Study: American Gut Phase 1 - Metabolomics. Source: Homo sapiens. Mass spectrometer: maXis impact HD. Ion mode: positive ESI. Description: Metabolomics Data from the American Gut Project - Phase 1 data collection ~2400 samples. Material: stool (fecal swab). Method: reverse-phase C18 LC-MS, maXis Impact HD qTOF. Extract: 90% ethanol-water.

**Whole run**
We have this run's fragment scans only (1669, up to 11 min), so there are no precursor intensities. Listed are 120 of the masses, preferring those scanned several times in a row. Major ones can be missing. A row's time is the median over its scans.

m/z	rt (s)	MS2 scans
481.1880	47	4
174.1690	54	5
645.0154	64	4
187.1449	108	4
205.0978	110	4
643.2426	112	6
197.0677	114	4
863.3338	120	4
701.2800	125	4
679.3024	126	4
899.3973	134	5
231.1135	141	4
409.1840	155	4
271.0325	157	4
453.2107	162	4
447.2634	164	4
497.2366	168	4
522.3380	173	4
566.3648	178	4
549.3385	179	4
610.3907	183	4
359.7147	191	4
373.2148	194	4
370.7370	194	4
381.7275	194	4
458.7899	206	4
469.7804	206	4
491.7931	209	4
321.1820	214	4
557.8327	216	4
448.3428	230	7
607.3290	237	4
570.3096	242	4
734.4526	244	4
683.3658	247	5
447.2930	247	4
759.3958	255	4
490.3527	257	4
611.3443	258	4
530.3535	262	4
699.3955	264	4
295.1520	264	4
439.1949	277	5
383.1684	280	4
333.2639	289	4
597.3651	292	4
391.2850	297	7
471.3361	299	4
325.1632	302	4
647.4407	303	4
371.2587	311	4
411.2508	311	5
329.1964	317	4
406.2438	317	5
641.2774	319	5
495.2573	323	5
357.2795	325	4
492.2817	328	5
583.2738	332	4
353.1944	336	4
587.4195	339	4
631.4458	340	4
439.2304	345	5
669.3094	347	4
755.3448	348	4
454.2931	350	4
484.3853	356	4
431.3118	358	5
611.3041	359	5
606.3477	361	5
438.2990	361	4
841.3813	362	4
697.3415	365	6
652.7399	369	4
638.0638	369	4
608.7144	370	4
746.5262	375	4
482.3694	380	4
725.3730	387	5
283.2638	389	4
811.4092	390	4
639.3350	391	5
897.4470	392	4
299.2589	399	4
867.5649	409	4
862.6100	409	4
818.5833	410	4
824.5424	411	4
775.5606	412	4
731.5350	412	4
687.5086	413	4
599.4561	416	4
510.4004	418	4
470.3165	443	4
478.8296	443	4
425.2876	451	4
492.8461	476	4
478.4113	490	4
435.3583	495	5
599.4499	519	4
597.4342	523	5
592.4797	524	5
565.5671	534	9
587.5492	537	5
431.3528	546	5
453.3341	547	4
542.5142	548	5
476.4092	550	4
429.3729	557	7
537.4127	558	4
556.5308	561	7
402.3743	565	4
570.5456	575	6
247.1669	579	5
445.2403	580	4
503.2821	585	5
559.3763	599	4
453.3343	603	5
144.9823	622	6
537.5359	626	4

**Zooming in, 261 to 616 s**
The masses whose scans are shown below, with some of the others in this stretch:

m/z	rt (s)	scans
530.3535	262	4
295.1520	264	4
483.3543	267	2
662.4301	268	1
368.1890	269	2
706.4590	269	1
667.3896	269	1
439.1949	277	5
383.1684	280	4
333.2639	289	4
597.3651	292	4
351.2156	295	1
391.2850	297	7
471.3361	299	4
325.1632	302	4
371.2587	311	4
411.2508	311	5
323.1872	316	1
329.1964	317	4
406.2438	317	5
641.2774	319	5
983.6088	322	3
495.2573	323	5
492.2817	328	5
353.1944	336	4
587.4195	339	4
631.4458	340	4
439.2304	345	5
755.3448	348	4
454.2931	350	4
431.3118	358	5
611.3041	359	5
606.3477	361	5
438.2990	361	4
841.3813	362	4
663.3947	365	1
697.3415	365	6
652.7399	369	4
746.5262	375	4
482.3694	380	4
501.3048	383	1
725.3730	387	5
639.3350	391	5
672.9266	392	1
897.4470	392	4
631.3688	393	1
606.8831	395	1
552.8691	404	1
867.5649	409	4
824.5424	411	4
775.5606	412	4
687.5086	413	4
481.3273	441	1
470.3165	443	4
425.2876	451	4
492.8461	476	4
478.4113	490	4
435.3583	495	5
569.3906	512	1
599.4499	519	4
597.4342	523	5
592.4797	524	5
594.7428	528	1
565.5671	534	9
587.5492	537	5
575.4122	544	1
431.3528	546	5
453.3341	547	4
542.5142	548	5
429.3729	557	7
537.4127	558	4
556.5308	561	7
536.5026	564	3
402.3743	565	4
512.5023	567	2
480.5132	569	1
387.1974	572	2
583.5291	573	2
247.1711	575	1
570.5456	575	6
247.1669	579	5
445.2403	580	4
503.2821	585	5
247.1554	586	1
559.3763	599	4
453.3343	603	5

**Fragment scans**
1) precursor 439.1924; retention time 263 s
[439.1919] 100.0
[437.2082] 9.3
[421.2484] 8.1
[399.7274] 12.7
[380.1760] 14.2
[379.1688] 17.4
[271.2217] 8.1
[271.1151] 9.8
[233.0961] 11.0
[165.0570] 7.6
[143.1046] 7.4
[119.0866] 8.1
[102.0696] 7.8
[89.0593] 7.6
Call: Best ion formula, uncertain: C20H32NaO9+. A better scan would help confirm this.

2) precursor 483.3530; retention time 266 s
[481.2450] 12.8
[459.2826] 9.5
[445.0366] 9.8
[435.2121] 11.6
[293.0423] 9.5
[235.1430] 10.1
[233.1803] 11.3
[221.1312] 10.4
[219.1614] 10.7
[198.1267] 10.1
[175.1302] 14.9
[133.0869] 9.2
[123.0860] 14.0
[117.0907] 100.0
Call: Likely PPG (8), CC(O)COC(C)COC(C)COC(C)COC(C)COC(C)COC(C)COC(C)CO (C24H50O9, [M+H]+). (p = 0.79). Likely class: Organooxygen compounds.
Structure candidates for C24H50O9 [M+H]+, most likely first: PPG (8), CC(O)COC(C)COC(C)COC(C)COC(C)COC(C)COC(C)COC(C)CO 0.79; other 0.21
Peaks: 117.0907 C6H13O2+; 221.1312 C17H17+

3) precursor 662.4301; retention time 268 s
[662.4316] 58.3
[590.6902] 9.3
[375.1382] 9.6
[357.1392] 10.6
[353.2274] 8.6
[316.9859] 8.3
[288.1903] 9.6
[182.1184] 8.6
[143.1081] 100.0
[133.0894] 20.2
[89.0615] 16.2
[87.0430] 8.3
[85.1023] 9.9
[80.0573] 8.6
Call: Ion formula C30H64NO14+; adduct and structure open. A better scan would help confirm this.

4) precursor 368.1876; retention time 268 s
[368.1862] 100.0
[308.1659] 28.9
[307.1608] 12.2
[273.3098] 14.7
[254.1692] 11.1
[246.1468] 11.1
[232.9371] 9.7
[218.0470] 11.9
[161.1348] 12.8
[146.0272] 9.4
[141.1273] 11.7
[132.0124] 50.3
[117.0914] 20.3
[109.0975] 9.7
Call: Best ion formula, uncertain: C19H30NO4S+. A better scan would help confirm this.

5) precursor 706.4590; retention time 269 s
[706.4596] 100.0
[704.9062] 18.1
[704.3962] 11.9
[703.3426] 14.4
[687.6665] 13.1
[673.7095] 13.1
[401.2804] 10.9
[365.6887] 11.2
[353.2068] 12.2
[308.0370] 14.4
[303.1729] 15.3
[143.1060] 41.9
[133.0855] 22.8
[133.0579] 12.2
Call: Best ion formula, uncertain: C32H68NO15+. A better scan would help confirm this.

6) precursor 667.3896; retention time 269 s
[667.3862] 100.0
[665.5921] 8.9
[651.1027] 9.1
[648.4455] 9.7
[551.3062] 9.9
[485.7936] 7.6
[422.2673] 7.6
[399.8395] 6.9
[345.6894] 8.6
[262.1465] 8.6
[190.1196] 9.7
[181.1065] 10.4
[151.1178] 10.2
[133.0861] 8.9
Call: Best ion formula, uncertain: C30H60NaO14+. Another ion of the same compound would help confirm this.

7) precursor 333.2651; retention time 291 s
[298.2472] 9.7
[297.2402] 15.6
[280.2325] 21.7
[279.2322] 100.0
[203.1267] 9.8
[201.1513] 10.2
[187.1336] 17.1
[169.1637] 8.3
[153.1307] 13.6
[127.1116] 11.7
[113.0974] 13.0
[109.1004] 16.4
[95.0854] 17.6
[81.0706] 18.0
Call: Ion C18H37O5+, likely [M+H]+ of C18H36O5; structure open. (p = 0.95). Likely class: Fatty Acyls.
Structure candidates for C18H36O5 [M+H]+, most likely first: 10,11,12-trihydroxyoctadecanoic acid, CCCCCCC(O)C(O)C(O)CCCCCCCCC(=O)O 0.09; 9,11,12-trihydroxyoctadecanoic acid, CCCCCCC(O)C(O)CC(O)CCCCCCCC(=O)O 0.04; 9,10,12-trihydroxyoctadecanoic acid, CCCCCCC(O)CC(O)C(O)CCCCCCCC(=O)O 0.04; Isophloionolic acid, O=C(O)CCCCCCCC(O)C(O)CCCCCCCCO 0.03; other 0.80
Peaks: 81.0706 C6H9+; 95.0854 C7H11+; 109.1004 C8H13+; 127.1116 C8H15O+; 187.1336 C10H19O3+; 203.1267 C10H19O4+; 279.2322 C18H31O2+; 297.2402 C18H33O3+

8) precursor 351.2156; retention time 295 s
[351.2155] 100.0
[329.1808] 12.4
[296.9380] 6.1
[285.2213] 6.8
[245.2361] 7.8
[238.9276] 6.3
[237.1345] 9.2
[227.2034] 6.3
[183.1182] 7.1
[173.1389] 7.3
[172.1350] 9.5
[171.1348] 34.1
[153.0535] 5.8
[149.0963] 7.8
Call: By mass alone: 173.1389 C7H17N4O+, 149.0963 C10H13O+. No confident formula. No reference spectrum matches.

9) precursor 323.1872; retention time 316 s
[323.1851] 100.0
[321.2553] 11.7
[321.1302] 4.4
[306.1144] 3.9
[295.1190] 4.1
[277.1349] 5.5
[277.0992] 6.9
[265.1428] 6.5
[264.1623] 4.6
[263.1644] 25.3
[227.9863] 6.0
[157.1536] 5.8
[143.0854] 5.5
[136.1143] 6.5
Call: Precursor loses C2H4O2 to 263.1644. By mass alone: 143.0854 C11H11+. No confident formula. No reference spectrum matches.

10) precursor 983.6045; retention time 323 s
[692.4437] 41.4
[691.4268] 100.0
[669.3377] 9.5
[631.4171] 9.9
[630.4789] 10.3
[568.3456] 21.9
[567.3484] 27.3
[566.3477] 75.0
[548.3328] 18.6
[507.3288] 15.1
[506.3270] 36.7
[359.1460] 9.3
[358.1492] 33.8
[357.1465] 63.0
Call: Best ion formula, uncertain: C52H83N6O12+. (p = 0.68).
Structure candidates for C52H79N5O12 [M+NH4]+, most likely first: Zotarolimus, COC1CC2CCC(C)C(O)(O2)C(=O)C(=O)N2CCCCC2C(=O)OC(C(C)CC2CCC(n3cnnn3)C(OC)C2)CC(=O)C(C)C=C(C)C(O)C(OC)C(=O)C(C)CC(C)C=CC=CC=C1C 0.10; other 0.90
Peaks: 566.3477 C34H48NO6+; 669.3377 C36H49N2O10+

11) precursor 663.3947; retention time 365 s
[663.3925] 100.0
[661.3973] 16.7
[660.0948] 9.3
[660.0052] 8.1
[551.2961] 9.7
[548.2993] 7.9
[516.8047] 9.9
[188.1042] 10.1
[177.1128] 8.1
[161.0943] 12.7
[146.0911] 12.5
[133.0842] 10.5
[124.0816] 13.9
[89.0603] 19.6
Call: Best ion formula, uncertain: C33H59O13+. A better scan would help confirm this.

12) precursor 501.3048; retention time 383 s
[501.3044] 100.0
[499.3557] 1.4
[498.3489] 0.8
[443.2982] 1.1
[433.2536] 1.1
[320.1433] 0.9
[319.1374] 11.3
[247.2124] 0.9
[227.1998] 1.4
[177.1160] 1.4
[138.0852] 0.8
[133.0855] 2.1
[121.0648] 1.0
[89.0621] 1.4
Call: Tentatively CCCCCCCCCCCC(=O)OCCOCCOCCOCCOCCOCC(=O)O or a related isomer (C24H46O9, [M+Na]+). A better scan would help confirm this. (p = 0.55).
Peaks: 121.0648 C8H9O+; 227.1998 C14H27O2+; 501.3044 precursor

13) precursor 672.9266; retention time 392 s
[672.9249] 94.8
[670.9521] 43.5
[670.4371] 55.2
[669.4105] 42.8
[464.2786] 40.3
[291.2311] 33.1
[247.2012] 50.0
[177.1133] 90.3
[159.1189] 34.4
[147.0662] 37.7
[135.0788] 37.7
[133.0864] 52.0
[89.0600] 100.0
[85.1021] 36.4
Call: By mass alone: 89.0600 C4H9O2+. No confident formula. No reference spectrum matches.

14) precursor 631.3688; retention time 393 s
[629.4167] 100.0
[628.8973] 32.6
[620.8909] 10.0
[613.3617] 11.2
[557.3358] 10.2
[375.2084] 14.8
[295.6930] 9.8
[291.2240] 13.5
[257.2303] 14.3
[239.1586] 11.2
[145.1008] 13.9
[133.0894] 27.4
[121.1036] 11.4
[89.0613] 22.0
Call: Best ion formula, uncertain: C30H56NaO12+. A better scan would help confirm this. Some main peaks are unassigned, so the spectrum may be mixed.

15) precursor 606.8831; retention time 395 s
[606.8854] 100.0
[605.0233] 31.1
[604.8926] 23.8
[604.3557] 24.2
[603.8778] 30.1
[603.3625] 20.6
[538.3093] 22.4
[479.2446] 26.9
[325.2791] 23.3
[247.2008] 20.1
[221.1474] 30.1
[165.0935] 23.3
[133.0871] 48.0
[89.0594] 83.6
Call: By mass alone: 89.0594 C4H9O2+. No confident formula. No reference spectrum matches.

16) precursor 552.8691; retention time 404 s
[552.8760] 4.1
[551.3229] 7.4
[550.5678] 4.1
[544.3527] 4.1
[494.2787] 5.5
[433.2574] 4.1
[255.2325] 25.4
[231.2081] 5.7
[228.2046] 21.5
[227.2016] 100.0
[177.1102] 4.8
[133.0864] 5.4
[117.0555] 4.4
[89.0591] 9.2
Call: By mass alone: 89.0591 C4H9O2+. No confident formula. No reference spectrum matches.

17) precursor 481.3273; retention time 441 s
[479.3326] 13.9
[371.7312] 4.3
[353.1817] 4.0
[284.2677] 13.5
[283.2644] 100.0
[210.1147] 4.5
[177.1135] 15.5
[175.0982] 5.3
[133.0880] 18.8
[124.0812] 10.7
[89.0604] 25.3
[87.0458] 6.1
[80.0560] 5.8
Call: Best ion formula, uncertain: C29H46NaO4+. Another ion of the same compound would help confirm this.

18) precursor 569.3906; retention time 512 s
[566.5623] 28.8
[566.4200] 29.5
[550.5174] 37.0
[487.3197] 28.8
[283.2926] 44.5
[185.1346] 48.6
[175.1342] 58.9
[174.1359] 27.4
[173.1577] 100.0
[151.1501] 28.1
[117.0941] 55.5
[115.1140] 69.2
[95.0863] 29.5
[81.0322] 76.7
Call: By mass alone: 95.0863 C7H11+. No confident formula. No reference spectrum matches.

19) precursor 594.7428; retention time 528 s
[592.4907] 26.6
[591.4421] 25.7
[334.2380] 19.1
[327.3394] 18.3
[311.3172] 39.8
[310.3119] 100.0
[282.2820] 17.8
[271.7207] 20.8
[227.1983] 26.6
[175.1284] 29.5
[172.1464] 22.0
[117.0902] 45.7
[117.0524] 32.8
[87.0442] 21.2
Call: By mass alone: 87.0442 C4H7O2+. No confident formula. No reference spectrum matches.

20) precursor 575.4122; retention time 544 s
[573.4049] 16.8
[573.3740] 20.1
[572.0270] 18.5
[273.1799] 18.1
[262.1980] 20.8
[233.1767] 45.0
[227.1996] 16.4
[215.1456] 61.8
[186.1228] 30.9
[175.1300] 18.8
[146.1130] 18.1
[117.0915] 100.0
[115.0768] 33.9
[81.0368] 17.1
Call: By mass alone: 117.0915 C6H13O2+. No confident formula. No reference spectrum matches.

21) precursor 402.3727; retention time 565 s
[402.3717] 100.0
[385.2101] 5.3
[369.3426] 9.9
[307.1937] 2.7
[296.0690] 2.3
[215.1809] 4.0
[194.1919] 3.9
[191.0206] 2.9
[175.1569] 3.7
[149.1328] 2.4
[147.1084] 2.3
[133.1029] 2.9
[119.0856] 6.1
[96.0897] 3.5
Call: Best ion formula, uncertain: C27H48NO+. A better scan would help confirm this.

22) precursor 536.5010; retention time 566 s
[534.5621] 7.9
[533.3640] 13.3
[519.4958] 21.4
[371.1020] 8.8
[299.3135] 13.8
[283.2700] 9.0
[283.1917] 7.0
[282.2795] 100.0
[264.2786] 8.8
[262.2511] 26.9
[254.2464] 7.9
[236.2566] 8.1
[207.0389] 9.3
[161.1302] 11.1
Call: Ion C34H66NO3+, likely [M+H]+ of C34H65NO3; structure open. A better scan would help confirm this. (p = 0.92).
Peaks: 254.2464 C16H32NO+; 262.2511 C18H32N+; 282.2795 C18H36NO+

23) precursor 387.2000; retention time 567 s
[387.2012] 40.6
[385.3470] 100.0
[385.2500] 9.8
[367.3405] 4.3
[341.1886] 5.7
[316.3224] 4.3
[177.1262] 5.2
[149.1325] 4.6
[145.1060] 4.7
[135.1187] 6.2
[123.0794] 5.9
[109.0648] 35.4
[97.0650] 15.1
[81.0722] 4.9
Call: Best ion formula, uncertain: C19H31O8+. This spectrum alone may not be enough to confirm it.

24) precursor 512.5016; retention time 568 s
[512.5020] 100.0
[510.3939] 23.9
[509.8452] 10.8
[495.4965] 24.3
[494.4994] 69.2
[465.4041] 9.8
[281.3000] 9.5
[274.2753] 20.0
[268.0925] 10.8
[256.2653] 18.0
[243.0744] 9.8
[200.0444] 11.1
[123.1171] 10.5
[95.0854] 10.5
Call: Ion formula C32H66NO3+; adduct and structure open. A better scan would help confirm this.

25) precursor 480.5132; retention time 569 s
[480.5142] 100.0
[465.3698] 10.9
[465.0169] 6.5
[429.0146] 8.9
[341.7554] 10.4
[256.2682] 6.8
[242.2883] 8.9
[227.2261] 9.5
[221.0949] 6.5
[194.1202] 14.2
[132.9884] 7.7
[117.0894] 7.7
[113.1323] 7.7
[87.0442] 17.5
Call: Best ion formula, uncertain: C32H66NO+. A better scan would help confirm this.

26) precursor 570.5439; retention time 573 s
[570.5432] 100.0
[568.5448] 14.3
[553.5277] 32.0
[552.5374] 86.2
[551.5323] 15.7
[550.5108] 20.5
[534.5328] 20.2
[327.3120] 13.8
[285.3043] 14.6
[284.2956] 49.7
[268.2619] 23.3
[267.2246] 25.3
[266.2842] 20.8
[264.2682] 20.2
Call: Likely the lipid Cer 35:0;O3 (C35H71NO4, [M+H]+). (p = 0.74).
Peaks: 264.2682 C18H34N+; 266.2842 C18H36N+; 268.2619 C17H34NO+; 284.2956 C18H38NO+; 552.5374 C35H70NO3+; 570.5432 precursor

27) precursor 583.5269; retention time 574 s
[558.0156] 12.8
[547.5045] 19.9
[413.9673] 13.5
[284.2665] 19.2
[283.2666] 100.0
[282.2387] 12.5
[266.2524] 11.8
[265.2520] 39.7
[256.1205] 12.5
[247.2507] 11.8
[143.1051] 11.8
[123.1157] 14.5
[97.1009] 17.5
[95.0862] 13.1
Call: Ion formula C36H71O5+; adduct and structure open. A better scan would help confirm this. Some main peaks are unassigned, so the spectrum may be mixed.

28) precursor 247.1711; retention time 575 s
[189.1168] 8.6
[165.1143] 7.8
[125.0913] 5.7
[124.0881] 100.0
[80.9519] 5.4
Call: Best ion formula, uncertain: C16H23O2+. (p = 0.54)

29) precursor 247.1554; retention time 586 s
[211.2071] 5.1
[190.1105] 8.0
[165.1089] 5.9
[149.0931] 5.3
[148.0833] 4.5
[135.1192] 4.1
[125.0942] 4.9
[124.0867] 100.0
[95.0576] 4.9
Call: Formula candidates: C13H19N4O+, score 0.15. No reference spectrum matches.

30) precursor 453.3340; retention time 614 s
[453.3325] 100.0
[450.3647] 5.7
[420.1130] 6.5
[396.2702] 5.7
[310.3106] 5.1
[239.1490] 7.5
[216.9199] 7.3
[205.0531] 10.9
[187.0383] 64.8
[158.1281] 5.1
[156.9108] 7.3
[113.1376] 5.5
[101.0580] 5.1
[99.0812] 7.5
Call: Best ion formula, uncertain: C30H45O3+. A better scan would help confirm this. (p = 0.65).
Peaks: 99.0812 C6H11O+; 187.0383 C11H7O3+; 453.3325 precursor

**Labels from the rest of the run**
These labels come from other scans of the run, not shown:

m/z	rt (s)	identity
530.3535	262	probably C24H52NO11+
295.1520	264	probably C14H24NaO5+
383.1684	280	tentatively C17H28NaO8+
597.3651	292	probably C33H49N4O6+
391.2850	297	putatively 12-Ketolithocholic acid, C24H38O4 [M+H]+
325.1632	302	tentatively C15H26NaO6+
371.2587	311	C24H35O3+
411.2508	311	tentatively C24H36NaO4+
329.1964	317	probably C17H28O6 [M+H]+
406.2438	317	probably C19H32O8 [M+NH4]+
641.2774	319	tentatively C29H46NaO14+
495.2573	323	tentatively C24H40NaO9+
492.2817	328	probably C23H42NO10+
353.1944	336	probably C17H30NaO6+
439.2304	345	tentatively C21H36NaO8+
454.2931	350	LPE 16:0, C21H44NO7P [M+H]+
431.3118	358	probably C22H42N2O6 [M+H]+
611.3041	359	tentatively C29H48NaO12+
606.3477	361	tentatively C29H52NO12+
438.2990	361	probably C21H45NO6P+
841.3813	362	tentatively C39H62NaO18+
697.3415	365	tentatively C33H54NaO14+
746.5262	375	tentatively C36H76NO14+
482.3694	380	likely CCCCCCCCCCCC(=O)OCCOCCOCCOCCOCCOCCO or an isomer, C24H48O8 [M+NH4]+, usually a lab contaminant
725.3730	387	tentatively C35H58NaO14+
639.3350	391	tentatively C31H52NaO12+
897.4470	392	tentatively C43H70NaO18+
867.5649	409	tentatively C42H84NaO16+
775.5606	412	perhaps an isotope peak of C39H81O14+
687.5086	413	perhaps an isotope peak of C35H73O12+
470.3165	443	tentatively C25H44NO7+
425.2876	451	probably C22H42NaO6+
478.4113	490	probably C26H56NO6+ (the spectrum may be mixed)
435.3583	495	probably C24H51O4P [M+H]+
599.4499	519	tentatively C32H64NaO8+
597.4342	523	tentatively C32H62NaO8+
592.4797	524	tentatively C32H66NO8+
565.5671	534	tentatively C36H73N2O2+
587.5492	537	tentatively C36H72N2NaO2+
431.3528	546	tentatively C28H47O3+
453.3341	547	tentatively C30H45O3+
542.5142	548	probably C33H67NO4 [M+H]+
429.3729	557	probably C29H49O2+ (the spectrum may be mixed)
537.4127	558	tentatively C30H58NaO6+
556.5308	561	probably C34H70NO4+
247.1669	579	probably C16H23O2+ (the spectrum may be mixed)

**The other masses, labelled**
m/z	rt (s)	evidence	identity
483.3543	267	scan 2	likely PPG (8), C24H50O9 [M+H]+, usually a lab contaminant
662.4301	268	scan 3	probably C30H64NO14+
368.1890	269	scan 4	tentatively C19H30NO4S+
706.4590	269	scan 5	tentatively C32H68NO15+
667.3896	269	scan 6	tentatively C30H60NaO14+
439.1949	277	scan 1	tentatively C20H32NaO9+
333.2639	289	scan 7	probably C18H36O5 [M+H]+
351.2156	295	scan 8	not assigned
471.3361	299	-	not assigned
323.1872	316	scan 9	not assigned
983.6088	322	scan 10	tentatively C52H83N6O12+
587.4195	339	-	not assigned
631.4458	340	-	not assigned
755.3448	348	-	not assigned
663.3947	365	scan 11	tentatively C33H59O13+
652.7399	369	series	probably an ethoxylated polymer, in a series with steps of C2H4O
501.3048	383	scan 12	tentatively CCCCCCCCCCCC(=O)OCCOCCOCCOCCOCCOCC(=O)O or an isomer, C24H46O9 [M+Na]+, usually a lab contaminant
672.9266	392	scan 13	not assigned
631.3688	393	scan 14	tentatively C30H56NaO12+ (the spectrum may be mixed)
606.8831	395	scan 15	not assigned
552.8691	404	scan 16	not assigned
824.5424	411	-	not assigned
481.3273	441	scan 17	tentatively C29H46NaO4+
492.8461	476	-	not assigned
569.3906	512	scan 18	not assigned
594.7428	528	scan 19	not assigned
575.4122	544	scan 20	not assigned
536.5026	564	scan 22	probably C34H65NO3 [M+H]+
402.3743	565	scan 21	tentatively C27H48NO+
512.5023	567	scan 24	probably C32H66NO3+
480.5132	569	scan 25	tentatively C32H66NO+
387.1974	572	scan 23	tentatively C19H31O8+
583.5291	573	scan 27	probably C36H71O5+ (the spectrum may be mixed)
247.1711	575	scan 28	tentatively C16H23O2+
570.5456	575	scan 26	likely Cer 35:0;O3, C35H71NO4 [M+H]+
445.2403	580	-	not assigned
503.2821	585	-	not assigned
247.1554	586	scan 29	not assigned
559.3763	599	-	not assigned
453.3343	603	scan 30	tentatively C30H45O3+